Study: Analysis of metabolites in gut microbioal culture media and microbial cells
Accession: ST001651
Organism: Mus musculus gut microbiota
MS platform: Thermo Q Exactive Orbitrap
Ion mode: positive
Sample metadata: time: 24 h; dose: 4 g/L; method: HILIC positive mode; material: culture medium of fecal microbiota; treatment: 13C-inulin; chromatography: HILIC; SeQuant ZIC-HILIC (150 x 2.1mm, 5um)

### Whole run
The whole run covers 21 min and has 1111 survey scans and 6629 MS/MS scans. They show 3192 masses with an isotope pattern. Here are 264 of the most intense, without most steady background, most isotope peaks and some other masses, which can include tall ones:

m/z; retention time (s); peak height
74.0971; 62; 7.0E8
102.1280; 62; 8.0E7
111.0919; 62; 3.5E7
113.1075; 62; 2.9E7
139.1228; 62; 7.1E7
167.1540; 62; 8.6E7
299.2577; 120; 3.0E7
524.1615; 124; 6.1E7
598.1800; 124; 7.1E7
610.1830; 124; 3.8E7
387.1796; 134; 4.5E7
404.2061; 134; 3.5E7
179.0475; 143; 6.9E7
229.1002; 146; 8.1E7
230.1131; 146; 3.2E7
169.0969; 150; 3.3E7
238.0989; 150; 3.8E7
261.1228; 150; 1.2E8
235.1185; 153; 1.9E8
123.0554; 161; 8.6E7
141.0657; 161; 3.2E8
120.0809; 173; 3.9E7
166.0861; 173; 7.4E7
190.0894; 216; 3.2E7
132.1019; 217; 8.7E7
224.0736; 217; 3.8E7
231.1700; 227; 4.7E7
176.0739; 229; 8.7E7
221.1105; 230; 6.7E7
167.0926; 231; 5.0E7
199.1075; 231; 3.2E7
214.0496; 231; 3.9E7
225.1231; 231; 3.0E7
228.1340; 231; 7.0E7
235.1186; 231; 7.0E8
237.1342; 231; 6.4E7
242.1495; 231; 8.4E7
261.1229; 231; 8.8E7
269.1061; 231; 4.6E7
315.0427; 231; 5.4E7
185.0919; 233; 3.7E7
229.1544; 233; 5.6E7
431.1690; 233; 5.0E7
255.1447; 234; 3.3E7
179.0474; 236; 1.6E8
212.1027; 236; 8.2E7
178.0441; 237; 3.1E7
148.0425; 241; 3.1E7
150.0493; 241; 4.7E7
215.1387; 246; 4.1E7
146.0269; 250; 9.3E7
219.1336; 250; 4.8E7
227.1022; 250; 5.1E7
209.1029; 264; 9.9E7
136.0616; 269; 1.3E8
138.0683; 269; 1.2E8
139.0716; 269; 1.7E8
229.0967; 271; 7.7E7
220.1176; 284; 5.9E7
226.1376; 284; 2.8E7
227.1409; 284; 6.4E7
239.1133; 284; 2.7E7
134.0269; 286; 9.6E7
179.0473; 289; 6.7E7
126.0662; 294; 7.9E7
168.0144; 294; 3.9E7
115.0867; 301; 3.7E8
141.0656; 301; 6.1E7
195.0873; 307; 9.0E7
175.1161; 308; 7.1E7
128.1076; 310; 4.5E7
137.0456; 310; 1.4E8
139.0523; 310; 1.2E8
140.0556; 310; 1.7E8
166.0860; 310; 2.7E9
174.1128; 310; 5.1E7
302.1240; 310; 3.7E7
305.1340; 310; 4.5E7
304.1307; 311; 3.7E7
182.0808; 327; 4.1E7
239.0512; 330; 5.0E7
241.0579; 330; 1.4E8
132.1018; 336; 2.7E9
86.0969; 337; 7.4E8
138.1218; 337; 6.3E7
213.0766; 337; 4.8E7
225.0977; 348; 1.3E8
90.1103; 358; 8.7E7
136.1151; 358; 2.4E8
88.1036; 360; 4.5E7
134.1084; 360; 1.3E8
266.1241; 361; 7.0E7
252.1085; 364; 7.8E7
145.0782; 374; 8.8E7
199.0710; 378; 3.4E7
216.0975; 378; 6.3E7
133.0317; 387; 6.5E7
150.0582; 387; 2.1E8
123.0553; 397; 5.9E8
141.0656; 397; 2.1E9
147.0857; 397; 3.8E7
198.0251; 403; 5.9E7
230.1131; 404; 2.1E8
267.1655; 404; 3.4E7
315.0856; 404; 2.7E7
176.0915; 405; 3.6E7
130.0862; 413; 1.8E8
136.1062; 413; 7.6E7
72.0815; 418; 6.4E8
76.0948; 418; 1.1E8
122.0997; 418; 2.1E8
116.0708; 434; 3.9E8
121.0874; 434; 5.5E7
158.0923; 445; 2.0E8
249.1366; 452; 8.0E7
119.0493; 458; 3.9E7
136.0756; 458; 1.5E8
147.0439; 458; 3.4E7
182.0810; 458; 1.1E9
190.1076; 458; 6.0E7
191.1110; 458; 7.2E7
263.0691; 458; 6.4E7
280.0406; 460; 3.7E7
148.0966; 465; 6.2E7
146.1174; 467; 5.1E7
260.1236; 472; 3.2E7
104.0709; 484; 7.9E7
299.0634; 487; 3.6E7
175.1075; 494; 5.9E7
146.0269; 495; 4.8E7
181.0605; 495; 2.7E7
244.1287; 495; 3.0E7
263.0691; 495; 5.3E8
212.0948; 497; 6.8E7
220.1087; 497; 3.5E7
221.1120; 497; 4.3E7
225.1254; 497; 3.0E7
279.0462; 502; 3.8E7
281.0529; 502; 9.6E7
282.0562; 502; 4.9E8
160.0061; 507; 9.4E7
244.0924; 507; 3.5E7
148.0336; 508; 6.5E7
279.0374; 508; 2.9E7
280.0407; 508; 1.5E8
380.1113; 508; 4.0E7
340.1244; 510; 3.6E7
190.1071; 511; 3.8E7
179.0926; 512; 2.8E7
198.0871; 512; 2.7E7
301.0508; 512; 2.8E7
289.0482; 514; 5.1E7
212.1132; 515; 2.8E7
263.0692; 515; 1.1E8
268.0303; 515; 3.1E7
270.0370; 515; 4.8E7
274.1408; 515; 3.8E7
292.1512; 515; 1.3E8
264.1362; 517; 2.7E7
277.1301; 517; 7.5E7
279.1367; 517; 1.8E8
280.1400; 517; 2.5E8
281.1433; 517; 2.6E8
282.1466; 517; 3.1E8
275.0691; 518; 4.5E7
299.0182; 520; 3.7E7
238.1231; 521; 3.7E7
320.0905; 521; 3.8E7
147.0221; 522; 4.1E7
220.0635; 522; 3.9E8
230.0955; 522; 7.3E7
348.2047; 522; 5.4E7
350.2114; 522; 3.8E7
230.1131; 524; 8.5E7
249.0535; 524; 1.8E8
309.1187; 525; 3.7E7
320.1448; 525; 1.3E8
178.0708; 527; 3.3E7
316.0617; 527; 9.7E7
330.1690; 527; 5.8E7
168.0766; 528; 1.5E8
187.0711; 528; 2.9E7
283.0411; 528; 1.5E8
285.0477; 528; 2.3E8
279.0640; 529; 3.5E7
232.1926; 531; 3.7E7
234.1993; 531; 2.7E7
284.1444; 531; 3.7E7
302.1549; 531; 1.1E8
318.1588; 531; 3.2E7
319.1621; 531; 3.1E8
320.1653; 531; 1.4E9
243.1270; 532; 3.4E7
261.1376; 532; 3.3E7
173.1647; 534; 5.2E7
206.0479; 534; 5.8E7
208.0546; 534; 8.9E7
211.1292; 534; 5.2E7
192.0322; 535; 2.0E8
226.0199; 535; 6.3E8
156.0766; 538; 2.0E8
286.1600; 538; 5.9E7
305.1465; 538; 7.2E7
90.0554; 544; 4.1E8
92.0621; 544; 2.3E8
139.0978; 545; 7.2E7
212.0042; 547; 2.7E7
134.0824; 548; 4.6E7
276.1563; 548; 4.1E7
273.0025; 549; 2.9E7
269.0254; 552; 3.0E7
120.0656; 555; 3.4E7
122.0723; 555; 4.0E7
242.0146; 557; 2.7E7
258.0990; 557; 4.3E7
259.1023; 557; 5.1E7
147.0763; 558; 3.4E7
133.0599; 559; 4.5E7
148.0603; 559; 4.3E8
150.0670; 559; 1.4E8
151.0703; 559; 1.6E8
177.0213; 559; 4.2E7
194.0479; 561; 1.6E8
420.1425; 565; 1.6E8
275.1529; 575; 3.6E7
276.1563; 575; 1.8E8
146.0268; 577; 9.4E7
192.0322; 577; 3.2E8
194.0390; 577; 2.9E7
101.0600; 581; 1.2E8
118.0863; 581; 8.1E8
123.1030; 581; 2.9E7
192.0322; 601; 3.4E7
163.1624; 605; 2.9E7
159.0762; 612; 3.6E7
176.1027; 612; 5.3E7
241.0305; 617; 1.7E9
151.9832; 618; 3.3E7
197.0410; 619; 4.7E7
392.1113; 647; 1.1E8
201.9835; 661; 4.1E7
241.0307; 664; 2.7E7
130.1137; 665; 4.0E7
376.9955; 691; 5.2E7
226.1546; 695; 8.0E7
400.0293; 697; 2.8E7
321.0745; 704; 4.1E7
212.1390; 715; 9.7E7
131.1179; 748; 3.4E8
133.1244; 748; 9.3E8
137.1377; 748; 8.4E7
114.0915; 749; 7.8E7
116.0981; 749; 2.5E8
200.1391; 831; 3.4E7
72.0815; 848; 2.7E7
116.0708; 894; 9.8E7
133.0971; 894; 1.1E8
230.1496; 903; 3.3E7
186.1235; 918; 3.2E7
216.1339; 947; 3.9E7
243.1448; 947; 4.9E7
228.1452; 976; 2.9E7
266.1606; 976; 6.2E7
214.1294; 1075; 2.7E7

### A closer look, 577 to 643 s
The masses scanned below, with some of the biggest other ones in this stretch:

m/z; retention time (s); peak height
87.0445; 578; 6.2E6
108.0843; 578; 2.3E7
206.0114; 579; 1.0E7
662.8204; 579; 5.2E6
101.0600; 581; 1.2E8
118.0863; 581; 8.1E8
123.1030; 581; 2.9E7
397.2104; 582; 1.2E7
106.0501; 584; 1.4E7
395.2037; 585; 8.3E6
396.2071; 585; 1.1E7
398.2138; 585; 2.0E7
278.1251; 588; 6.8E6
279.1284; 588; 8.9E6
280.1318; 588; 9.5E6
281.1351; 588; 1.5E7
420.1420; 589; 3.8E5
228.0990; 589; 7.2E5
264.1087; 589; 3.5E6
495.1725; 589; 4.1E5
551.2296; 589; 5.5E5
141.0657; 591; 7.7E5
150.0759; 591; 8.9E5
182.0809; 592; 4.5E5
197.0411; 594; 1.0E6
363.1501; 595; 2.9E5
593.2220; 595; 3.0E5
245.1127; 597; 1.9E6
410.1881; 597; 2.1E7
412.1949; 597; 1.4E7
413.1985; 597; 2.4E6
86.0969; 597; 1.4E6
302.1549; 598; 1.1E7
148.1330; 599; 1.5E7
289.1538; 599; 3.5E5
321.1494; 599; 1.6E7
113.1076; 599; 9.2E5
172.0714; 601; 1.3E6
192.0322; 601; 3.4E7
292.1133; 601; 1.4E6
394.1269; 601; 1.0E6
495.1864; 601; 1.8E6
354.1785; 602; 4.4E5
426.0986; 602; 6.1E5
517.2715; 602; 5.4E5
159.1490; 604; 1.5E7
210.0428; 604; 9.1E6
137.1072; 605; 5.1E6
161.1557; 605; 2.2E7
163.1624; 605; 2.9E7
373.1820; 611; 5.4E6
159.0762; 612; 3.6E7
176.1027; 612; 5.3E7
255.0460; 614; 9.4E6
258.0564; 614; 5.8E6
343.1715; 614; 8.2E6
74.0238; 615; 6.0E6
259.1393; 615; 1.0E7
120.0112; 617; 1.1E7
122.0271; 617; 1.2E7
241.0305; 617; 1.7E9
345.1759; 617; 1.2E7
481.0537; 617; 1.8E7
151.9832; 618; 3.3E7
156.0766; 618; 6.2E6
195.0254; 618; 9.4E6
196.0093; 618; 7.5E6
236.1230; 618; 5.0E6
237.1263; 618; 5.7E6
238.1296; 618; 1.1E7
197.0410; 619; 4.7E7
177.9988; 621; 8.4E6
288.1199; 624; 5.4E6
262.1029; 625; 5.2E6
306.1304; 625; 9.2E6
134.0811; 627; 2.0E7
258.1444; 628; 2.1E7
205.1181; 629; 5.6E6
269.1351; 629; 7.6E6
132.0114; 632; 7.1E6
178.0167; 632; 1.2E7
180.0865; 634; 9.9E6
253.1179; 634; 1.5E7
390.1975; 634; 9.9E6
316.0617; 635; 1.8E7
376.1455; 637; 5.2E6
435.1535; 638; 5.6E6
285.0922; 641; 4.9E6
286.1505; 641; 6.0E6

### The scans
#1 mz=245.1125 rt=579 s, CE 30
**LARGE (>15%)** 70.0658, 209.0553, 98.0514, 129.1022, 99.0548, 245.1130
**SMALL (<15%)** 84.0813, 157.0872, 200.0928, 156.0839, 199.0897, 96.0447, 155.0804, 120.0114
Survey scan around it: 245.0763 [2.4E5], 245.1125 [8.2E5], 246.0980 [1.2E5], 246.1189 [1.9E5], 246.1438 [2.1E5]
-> Mass differences fit C6H10O4 to 99.0548. C10H17N2O5+; most likely C10H16N2O5 as [M+H]+. No structure assigned. Confidence 0.92. Likely class: Carboxylic acids and derivatives. A better scan would help confirm this.
Ranked candidates for C10H16N2O5 [M+H]+: Prolylglutamic acid, O=C(O)CCC(NC(=O)C1CCCN1)C(=O)O (45%); something else (55%)

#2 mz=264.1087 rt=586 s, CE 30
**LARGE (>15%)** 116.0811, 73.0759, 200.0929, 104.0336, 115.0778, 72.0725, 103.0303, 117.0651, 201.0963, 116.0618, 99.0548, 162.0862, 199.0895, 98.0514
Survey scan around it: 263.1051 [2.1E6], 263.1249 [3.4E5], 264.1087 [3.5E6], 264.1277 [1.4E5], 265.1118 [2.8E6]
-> Mass differences fit CH2O2 + H2O to 200.0929. Low-mass fragments fit 104.0336 C3H6NO3+, 99.0548 C4H7N2O+, 73.0759 C3H9N2+.

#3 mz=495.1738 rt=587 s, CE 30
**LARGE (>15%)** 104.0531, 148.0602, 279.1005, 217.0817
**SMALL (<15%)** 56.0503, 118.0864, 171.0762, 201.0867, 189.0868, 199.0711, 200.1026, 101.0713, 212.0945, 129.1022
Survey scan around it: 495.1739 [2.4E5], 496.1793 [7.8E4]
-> Low-mass fragments fit 171.0762 C7H11N2O3+, 129.1022 C6H13N2O+, 118.0864 C5H12NO2+, 101.0713 C4H9N2O+.

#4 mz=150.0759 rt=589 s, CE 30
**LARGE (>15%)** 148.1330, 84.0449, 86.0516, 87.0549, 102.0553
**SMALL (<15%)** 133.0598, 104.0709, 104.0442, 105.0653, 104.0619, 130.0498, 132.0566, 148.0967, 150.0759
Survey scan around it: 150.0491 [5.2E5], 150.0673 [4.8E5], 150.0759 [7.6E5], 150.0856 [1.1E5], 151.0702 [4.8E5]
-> Assigned ions: 104.0709 C4H10NO2+, 102.0553 C4H8NO2+, 84.0449 C4H6NO+. Ion formula probably C5H12NO4+. Some main peaks are unassigned, so the spectrum may be mixed. The spectrum may be mixed.

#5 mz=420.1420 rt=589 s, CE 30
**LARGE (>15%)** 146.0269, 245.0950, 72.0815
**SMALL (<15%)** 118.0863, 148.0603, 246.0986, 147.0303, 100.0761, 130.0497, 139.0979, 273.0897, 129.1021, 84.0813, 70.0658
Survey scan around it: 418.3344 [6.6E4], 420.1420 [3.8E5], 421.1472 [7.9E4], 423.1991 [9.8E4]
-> Fragment formulas: 245.0950 C10H17N2O3S+, 146.0269 C5H8NO2S+, 118.0863 C5H12NO2+, 72.0815 C4H10N+. C16H26N3O8S+; most likely C16H25N3O8S as [M+H]+. No structure assigned. Confidence 0.93. Likely class: Carboxylic acids and derivatives.

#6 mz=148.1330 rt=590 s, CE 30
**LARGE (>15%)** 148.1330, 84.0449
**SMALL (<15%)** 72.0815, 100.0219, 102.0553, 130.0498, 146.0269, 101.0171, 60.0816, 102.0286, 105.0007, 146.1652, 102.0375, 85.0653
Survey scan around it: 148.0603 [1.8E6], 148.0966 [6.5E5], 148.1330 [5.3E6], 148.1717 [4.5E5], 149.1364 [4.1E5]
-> Fragment formulas: 85.0653 C5H9O+, 72.0815 C4H10N+, 60.0816 C3H10N+. C7H18NO2+; most likely C7H17NO2 as [M+H]+. No structure assigned.

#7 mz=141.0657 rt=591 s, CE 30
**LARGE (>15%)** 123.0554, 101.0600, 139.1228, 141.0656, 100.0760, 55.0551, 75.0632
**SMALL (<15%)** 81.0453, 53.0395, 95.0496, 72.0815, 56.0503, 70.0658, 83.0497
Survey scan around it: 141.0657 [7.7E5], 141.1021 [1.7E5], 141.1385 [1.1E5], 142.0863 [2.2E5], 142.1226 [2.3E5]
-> Assigned product ions: 123.0554 C6H7N2O+, 101.0600 C5H9O2+, 81.0453 C4H5N2+, 55.0551 C4H7+. C6H9N2O2+; most likely C6H8N2O2 as [M+H]+. No structure assigned. Confidence 0.92.
Ranked candidates for C6H8N2O2 [M+H]+: imidazole propionate, O=C(O)CCc1c[nH]cn1 (18%); something else (82%)

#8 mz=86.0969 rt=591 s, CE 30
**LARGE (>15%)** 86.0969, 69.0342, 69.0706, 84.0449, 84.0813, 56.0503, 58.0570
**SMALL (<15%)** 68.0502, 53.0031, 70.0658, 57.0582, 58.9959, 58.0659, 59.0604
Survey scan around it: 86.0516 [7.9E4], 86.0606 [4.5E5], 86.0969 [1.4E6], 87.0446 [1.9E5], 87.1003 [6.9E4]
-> Mass differences fit NH3 to 69.0706, C2H4 to 58.0659. Assigned product ions: 70.0658 C4H8N+, 69.0706 C5H9+, 56.0503 C3H6N+. C5H12N+; most likely C5H11N as [M+H]+. No structure assigned.

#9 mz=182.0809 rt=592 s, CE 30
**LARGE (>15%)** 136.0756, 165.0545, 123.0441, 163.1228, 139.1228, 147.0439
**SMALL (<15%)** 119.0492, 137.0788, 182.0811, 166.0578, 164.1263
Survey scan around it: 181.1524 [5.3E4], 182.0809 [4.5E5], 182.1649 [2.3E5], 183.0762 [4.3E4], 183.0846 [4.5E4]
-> The precursor loses H3N (ammonia) to 165.0545, CH2O2 (formic acid (or H2O + CO)) to 136.0756. Marker ions: 136.0756 tyrosine immonium. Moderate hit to Tyrosine, NC(Cc1ccc(O)cc1)C(=O)O; C9H11NO3 as [M+H]+. The formula is firmer than the structure.

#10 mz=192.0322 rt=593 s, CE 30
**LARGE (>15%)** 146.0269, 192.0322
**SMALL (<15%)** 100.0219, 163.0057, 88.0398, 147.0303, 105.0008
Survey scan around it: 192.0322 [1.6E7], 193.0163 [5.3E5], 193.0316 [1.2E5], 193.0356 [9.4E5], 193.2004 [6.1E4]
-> Fragments: 146.0269 C5H8NO2S+, 100.0219 C4H6NS+. C6H10NO4S+; most likely C6H9NO4S as [M+H]+. No structure assigned. Confidence 0.99. Likely class: Carboxylic acids and derivatives.
Ranked candidates for C6H9NO4S [M+H]+: thiomorpholine-2,5-dicarboxylic acid, O=C(O)C1CSC(C(=O)O)CN1 (19%); 2-methyl-1,3-thiazolidine-2,4-dicarboxylic acid, CC1(C(=O)O)NC(C(=O)O)CS1 (19%); thiomorpholine-3,5-dicarboxylic acid, O=C(O)C1CSCC(C(=O)O)N1 (6%); 2-(carboxymethyl)-1,3-thiazolidine-4-carboxylic acid, O=C(O)CC1NC(C(=O)O)CS1 (4%); something else (52%)

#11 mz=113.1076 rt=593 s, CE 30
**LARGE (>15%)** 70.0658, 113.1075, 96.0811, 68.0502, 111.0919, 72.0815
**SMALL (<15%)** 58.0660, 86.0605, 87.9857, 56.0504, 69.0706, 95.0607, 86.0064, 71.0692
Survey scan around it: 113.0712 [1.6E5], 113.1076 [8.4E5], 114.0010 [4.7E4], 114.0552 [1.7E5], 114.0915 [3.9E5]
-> Mass differences fit NH3 to 96.0811, C2H7N to 68.0502. C6H13N2+; most likely C6H12N2 as [M+H]+. No structure assigned. Confidence 0.86.

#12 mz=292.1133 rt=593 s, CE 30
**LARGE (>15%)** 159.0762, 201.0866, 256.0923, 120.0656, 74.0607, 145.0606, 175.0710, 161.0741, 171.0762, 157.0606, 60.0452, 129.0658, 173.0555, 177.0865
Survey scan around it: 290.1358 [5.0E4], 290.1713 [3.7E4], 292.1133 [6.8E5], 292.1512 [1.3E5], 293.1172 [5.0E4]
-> Peaks explained: 256.0923 C10H14N3O5+, 201.0866 C8H13N2O4+, 159.0762 C6H11N2O3+. C10H18N3O7+; most likely C10H17N3O7 as [M+H]+. No structure assigned. Confidence 0.95.
Ranked candidates for C10H17N3O7 [M+H]+: Asp-Gly-Thr, CC(O)C(NC(=O)CNC(=O)C(N)CC(=O)O)C(=O)O (11%); something else (89%)

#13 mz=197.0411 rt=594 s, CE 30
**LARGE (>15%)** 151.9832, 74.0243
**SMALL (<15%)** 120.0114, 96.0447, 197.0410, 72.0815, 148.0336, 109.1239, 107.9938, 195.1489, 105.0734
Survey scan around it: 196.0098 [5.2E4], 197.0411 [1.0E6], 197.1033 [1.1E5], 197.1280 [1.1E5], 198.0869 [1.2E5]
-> Fragments: 151.9832 C3H6NO2S2+, 120.0114 C3H6NO2S+, 96.0447 C5H6NO+, 74.0243 C2H4NO2+. C5H13N2O2S2+; most likely C5H12N2O2S2 as [M+H]+. No structure assigned. Confidence 0.95. Likely class: Carboxylic acids and derivatives.
Ranked candidates for C5H12N2O2S2 [M+H]+: 2-amino-3-(2-aminoethyldisulfanyl)propanoic acid, NCCSSCC(N)C(=O)O (49%); something else (51%)

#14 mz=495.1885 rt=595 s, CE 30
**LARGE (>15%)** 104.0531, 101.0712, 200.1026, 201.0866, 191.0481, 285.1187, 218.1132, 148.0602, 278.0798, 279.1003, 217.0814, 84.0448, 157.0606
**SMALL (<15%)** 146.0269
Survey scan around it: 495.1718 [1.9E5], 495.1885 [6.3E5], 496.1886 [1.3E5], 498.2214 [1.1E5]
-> Low-mass fragments fit 157.0606 C6H9N2O3+, 101.0712 C4H9N2O+, 84.0448 C4H6NO+. Commonly read as 84.0448 (glutamate or glutamine fragment), though other structures fit.

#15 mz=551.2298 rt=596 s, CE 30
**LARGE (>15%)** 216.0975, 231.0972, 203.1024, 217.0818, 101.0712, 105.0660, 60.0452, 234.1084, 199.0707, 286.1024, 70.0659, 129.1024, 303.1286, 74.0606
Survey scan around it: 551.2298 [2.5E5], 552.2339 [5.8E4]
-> Fragment formulas: 231.0972 C9H15N2O5+, 217.0818 C8H13N2O5+, 216.0975 C8H14N3O4+, 203.1024 C8H15N2O4+, 105.0660 C3H9N2O2+, 101.0712 C4H9N2O+. C20H35N6O12+; most likely C20H34N6O12 as [M+H]+. No structure assigned. Confidence 0.93. Likely class: Carboxylic acids and derivatives.
Ranked candidates for C20H34N6O12 [M+H]+: CC(O)C(N)C(=O)NC(CCC(=O)O)C(=O)NC(CO)C(=O)NC(CCC(N)=O)C(=O)NC(CO)C(=O)O (in silico) (15%); something else (85%)

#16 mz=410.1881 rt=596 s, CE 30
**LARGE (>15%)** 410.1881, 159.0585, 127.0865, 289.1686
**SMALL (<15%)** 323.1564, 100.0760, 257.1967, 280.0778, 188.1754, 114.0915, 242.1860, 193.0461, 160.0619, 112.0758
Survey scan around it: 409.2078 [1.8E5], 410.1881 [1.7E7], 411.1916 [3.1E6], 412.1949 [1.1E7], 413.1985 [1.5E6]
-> Low-mass fragments fit 127.0865 C6H11N2O+, 114.0915 C6H12NO+, 100.0760 C5H10NO+.

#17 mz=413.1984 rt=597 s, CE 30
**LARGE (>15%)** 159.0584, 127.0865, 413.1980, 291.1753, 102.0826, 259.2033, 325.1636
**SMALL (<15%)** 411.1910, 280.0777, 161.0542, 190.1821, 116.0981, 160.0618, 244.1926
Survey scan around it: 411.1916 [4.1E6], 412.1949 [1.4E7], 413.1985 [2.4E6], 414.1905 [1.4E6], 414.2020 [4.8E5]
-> Low-mass fragments fit 127.0865 C6H11N2O+.

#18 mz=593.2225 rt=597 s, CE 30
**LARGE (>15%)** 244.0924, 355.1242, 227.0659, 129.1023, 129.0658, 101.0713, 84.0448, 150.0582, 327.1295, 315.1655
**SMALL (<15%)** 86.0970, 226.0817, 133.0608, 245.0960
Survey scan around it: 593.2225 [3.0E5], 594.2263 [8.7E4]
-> Low-mass fragments fit 129.1023 C6H13N2O+, 129.0658 C5H9N2O2+, 101.0713 C4H9N2O+, 86.0970 C5H12N+, 84.0448 C4H6NO+. Commonly read as 84.0448 (glutamate or glutamine fragment), though other structures fit.

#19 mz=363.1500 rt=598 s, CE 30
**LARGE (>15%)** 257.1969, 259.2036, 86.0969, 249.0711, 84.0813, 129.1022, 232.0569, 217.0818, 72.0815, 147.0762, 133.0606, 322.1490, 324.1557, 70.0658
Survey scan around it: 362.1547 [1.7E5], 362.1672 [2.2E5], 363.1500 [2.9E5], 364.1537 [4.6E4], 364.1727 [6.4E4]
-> Low-mass fragments fit 147.0762 C5H11N2O3+, 129.1022 C6H13N2O+, 86.0969 C5H12N+, 84.0813 C5H10N+, 72.0815 C4H10N+. Commonly read as 86.0969 (leucine or isoleucine immonium), 84.0813 (lysine or pipecolate immonium), though other structures fit.

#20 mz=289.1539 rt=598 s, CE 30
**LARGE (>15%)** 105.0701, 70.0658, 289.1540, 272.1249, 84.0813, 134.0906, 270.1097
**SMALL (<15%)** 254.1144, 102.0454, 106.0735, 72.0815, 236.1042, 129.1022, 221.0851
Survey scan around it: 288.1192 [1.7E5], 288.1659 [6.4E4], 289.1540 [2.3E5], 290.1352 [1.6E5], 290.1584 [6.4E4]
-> Assigned product ions: 105.0701 C8H9+, 70.0658 C4H8N+. The ion is C16H21N2O3+. Confidence 0.98.

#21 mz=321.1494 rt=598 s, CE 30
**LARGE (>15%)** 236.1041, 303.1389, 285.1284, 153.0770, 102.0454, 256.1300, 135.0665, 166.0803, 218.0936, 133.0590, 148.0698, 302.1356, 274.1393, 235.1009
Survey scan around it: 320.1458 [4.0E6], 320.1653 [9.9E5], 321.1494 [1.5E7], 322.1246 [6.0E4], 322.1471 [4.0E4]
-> Mass differences fit H2O to 303.1389, 2 H2O to 285.1284. Low-mass fragments fit 153.0770 C6H9N4O+, 135.0665 C6H7N4+.

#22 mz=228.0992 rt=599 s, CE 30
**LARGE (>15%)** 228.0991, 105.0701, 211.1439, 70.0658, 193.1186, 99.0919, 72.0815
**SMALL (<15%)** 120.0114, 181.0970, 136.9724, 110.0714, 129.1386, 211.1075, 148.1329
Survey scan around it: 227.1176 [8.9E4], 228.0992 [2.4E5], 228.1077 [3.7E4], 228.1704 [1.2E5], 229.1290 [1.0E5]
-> Mass differences fit HPO3 to 148.1329. Low-mass fragments fit 110.0714 C5H8N3+, 105.0701 C8H9+, 99.0919 C5H11N2+, 72.0815 C4H10N+, 70.0658 C4H8N+. Commonly read as 110.0714 (histidine immonium), 70.0658 (proline immonium), though other structures fit.

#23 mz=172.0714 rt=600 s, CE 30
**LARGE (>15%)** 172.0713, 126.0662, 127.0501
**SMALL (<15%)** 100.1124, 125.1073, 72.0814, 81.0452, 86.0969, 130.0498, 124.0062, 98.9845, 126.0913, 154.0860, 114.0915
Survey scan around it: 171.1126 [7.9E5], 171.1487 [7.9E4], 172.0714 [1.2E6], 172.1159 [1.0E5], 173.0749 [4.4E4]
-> Assigned ions: 127.0501 C5H7N2O2+, 126.0662 C5H8N3O+, 81.0452 C4H5N2+, 72.0814 C4H10N+. The ion is C6H10N3O3+. Confidence 0.99.

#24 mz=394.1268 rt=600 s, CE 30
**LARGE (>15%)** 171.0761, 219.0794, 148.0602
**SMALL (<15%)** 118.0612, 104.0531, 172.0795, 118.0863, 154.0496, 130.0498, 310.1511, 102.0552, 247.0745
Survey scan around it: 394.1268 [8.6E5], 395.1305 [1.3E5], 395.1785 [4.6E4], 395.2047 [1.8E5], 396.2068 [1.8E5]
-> Fragment formulas: 219.0794 C8H15N2O3S+, 171.0761 C7H11N2O3+, 148.0602 C5H10NO4+, 118.0863 C5H12NO2+, 118.0612 C3H8N3O2+, 104.0531 C4H10NS+. Tentatively Asp-Met-Glu, CSCCC(NC(=O)C(N)CC(=O)O)C(=O)NC(CCC(=O)O)C(=O)O or a related isomer (C14H23N3O8S, [M+H]+). Confidence 0.52.
Ranked candidates for C14H23N3O8S [M+H]+: Asp-Met-Glu, CSCCC(NC(=O)C(N)CC(=O)O)C(=O)NC(CCC(=O)O)C(=O)O (41%); something else (59%)

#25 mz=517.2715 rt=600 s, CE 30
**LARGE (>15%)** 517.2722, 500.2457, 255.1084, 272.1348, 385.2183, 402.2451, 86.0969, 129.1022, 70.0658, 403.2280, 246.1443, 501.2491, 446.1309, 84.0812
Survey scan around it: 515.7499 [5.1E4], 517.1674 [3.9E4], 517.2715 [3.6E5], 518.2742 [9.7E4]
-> C20H37N8O8+; most likely C20H36N8O8 as [M+H]+. No structure assigned. Confidence 0.98. Likely class: Polypeptides.

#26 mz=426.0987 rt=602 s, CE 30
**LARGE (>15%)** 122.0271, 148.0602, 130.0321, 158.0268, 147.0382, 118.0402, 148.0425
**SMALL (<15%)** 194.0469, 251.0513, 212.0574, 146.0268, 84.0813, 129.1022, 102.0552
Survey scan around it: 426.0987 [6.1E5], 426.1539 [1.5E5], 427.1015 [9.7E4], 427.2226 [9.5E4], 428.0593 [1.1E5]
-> Low-mass fragments fit 129.1022 C6H13N2O+, 118.0402 C6H4N3+, 102.0552 C4H8NO2+, 84.0813 C5H10N+.

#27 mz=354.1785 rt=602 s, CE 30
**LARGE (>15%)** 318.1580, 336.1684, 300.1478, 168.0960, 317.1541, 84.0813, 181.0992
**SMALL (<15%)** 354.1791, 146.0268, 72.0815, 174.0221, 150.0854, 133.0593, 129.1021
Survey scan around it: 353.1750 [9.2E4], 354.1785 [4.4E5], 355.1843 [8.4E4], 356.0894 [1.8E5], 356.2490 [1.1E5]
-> Mass differences fit H2O to 336.1684, 2 H2O to 318.1580, 3 H2O to 300.1478. Low-mass fragments fit 129.1021 C6H13N2O+, 84.0813 C5H10N+, 72.0815 C4H10N+. Commonly read as 84.0813 (lysine or pipecolate immonium), though other structures fit.

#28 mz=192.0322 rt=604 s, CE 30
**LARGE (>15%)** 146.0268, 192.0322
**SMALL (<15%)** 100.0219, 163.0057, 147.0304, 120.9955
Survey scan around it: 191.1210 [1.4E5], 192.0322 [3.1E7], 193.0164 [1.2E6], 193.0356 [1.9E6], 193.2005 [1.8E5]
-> C6H10NO4S+; most likely C6H9NO4S as [M+H]+. No structure assigned. Confidence 0.99. Likely class: Carboxylic acids and derivatives.
Ranked candidates for C6H9NO4S [M+H]+: thiomorpholine-2,5-dicarboxylic acid, O=C(O)C1CSC(C(=O)O)CN1 (19%); 2-methyl-1,3-thiazolidine-2,4-dicarboxylic acid, CC1(C(=O)O)NC(C(=O)O)CS1 (19%); thiomorpholine-3,5-dicarboxylic acid, O=C(O)C1CSCC(C(=O)O)N1 (6%); 2-(carboxymethyl)-1,3-thiazolidine-4-carboxylic acid, O=C(O)CC1NC(C(=O)O)CS1 (4%); something else (52%)

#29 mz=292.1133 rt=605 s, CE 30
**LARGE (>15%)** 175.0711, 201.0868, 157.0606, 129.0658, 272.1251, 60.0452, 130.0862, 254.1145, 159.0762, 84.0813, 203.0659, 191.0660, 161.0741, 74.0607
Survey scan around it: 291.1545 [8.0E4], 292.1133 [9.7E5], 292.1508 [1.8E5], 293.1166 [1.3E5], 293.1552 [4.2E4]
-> C10H18N3O7+; most likely C10H17N3O7 as [M+H]+. No structure assigned. A better scan would help confirm this. Confidence 0.90.
Ranked candidates for C10H17N3O7 [M+H]+: Asp-Gly-Thr, CC(O)C(NC(=O)CNC(=O)C(N)CC(=O)O)C(=O)O (10%); something else (90%)

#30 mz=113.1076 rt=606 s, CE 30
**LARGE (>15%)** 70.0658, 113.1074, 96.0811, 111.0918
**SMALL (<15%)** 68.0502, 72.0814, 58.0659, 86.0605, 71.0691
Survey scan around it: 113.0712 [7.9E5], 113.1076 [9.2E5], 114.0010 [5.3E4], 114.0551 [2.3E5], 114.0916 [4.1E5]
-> Mass differences fit NH3 to 96.0811, C2H7N to 68.0502. Peaks explained: 96.0811 C6H10N+, 70.0658 C4H8N+, 68.0502 C4H6N+. C6H13N2+; most likely C6H12N2 as [M+H]+. No structure assigned. Confidence 0.86.

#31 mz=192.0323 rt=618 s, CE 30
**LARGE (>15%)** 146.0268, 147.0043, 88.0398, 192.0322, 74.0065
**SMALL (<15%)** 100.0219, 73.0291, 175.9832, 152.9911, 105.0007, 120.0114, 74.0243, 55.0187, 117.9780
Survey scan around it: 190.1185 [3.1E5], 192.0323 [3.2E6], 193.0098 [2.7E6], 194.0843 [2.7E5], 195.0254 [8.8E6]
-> Fragments: 146.0268 C5H8NO2S+, 88.0398 C3H6NO2+. C6H10NO4S+; most likely C6H9NO4S as [M+H]+. No structure assigned. Confidence 0.92.
Ranked candidates for C6H9NO4S [M+H]+: thiomorpholine-3,5-dicarboxylic acid, O=C(O)C1CSCC(C(=O)O)N1 (13%); 2-methyl-1,3-thiazolidine-2,4-dicarboxylic acid, CC1(C(=O)O)NC(C(=O)O)CS1 (9%); 2-(carboxymethyl)-1,3-thiazolidine-4-carboxylic acid, O=C(O)CC1NC(C(=O)O)CS1 (5%); something else (73%)

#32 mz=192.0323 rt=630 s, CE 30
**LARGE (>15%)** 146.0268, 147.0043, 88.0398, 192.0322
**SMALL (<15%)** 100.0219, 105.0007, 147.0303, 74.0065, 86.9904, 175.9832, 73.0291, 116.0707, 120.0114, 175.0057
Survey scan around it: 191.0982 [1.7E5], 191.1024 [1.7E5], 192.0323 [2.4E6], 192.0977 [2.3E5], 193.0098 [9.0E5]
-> Assigned product ions: 146.0268 C5H8NO2S+, 105.0007 C3H5O2S+, 100.0219 C4H6NS+, 88.0398 C3H6NO2+. The ion is C6H10NO4S+. Confidence 1.00. Likely class: Carboxylic acids and derivatives.

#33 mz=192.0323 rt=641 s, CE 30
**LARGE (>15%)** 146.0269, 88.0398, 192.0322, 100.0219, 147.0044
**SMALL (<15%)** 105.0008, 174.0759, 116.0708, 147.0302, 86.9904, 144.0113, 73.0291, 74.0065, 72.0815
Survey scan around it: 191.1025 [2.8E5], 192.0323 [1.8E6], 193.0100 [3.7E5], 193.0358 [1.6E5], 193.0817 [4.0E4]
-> Fragment formulas: 146.0269 C5H8NO2S+, 88.0398 C3H6NO2+. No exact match. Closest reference: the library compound, CC(NC(CS)C(=O)O)C(=O)O ([M+H]+ 194.0482), shifted by -2.0157 (-H2). 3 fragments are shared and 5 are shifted. Formula C6H9NO4S, [M+H]+. Treat the relationship as a lead only.

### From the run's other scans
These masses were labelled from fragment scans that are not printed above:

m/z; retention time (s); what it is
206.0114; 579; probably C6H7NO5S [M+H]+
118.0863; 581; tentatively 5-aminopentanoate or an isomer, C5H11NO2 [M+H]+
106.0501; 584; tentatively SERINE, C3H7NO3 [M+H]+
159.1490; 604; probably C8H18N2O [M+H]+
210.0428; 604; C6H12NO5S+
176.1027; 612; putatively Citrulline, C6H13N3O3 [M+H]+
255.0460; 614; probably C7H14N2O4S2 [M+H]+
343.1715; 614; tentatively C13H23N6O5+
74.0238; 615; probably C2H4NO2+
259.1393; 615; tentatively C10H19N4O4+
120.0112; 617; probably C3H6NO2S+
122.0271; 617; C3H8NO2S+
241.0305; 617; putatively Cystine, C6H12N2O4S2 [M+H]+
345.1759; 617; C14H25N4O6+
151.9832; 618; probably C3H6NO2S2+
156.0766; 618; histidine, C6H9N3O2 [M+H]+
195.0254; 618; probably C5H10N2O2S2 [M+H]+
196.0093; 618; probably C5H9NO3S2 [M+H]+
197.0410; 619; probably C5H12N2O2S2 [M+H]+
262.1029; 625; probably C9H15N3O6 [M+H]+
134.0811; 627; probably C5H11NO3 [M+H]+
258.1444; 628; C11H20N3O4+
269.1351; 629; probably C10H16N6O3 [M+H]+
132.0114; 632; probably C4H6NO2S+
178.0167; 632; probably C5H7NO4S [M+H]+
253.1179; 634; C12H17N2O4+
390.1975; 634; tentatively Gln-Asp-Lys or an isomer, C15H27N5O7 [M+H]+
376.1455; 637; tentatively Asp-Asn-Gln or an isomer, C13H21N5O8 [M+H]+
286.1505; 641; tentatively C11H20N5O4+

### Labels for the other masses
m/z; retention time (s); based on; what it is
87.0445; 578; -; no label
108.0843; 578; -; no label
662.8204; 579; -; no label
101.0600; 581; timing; probably [M+H-NH3]+ of the molecule that gives 118.0863 (tentatively 5-aminopentanoate or an isomer)
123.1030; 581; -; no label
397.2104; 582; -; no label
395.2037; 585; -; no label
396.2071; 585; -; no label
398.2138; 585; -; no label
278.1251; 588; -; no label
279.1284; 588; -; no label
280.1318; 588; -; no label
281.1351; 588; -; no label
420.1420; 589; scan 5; probably C16H25N3O8S [M+H]+
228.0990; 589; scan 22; no label
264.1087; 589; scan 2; no label
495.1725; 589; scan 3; no label
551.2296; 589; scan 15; probably C20H34N6O12 [M+H]+
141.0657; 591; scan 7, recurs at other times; probably C6H8N2O2 [M+H]+ (perhaps background, or a peak's tail)
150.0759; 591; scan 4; tentatively C5H12NO4+ (the spectrum may be mixed)
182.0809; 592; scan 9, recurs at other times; tentatively Tyrosine or an isomer, C9H11NO3 [M+H]+ (perhaps background, or a peak's tail)
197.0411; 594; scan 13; probably C5H12N2O2S2 [M+H]+
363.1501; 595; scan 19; no label
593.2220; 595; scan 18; no label
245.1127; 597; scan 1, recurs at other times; probably C10H16N2O5 [M+H]+ (perhaps background, or a peak's tail)
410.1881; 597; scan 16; no label
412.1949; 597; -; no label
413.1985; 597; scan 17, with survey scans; probably an isotope peak of 412.1949
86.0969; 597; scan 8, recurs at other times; probably C5H11N [M+H]+ (perhaps background, or a peak's tail)
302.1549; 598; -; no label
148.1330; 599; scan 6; probably C7H17NO2 [M+H]+
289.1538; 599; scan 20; C16H21N2O3+
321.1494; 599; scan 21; no label
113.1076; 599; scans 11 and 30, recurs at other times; probably C6H12N2 [M+H]+ (perhaps background, or a peak's tail)
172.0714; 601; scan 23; C6H10N3O3+
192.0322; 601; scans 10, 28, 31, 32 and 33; probably C6H9NO4S [M+H]+
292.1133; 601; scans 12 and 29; probably C10H17N3O7 [M+H]+
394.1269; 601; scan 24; tentatively Asp-Met-Glu or an isomer, C14H23N3O8S [M+H]+
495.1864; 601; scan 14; no label
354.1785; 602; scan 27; no label
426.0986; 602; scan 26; no label
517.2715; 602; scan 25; probably C20H36N8O8 [M+H]+
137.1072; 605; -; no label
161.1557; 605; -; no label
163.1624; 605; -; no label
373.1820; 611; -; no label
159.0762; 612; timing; probably [M+H-NH3]+ of the molecule that gives 176.1027 (putatively Citrulline)
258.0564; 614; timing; probably [M+NH4]+ of the molecule that gives 241.0305 (putatively Cystine)
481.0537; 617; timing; probably [2M+H]+ of the molecule that gives 241.0305 (putatively Cystine)
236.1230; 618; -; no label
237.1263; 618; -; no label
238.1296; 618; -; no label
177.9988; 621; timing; probably [M+H-NH3]+ of the molecule that gives 195.0254 (C5H10N2O2S2)
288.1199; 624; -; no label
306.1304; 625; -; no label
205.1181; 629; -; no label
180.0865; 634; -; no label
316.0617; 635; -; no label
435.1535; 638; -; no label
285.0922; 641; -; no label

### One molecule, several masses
- At 581 s, 2 masses probably come from one molecule, tentatively 5-aminopentanoate or an isomer (C5H11NO2): 118.0863 [M+H]+ and 101.0600 [M+H-NH3]+.
- At 612 s, 2 masses probably come from one molecule, putatively Citrulline (C6H13N3O3): 176.1027 [M+H]+ and 159.0762 [M+H-NH3]+.
- At 617 s, 3 masses probably come from one molecule, putatively Cystine (C6H12N2O4S2): 241.0305 [M+H]+, 258.0564 [M+NH4]+ and 481.0537 [2M+H]+.
- At 618 s, 2 masses probably come from one molecule, C5H10N2O2S2: 195.0254 [M+H]+ and 177.9988 [M+H-NH3]+.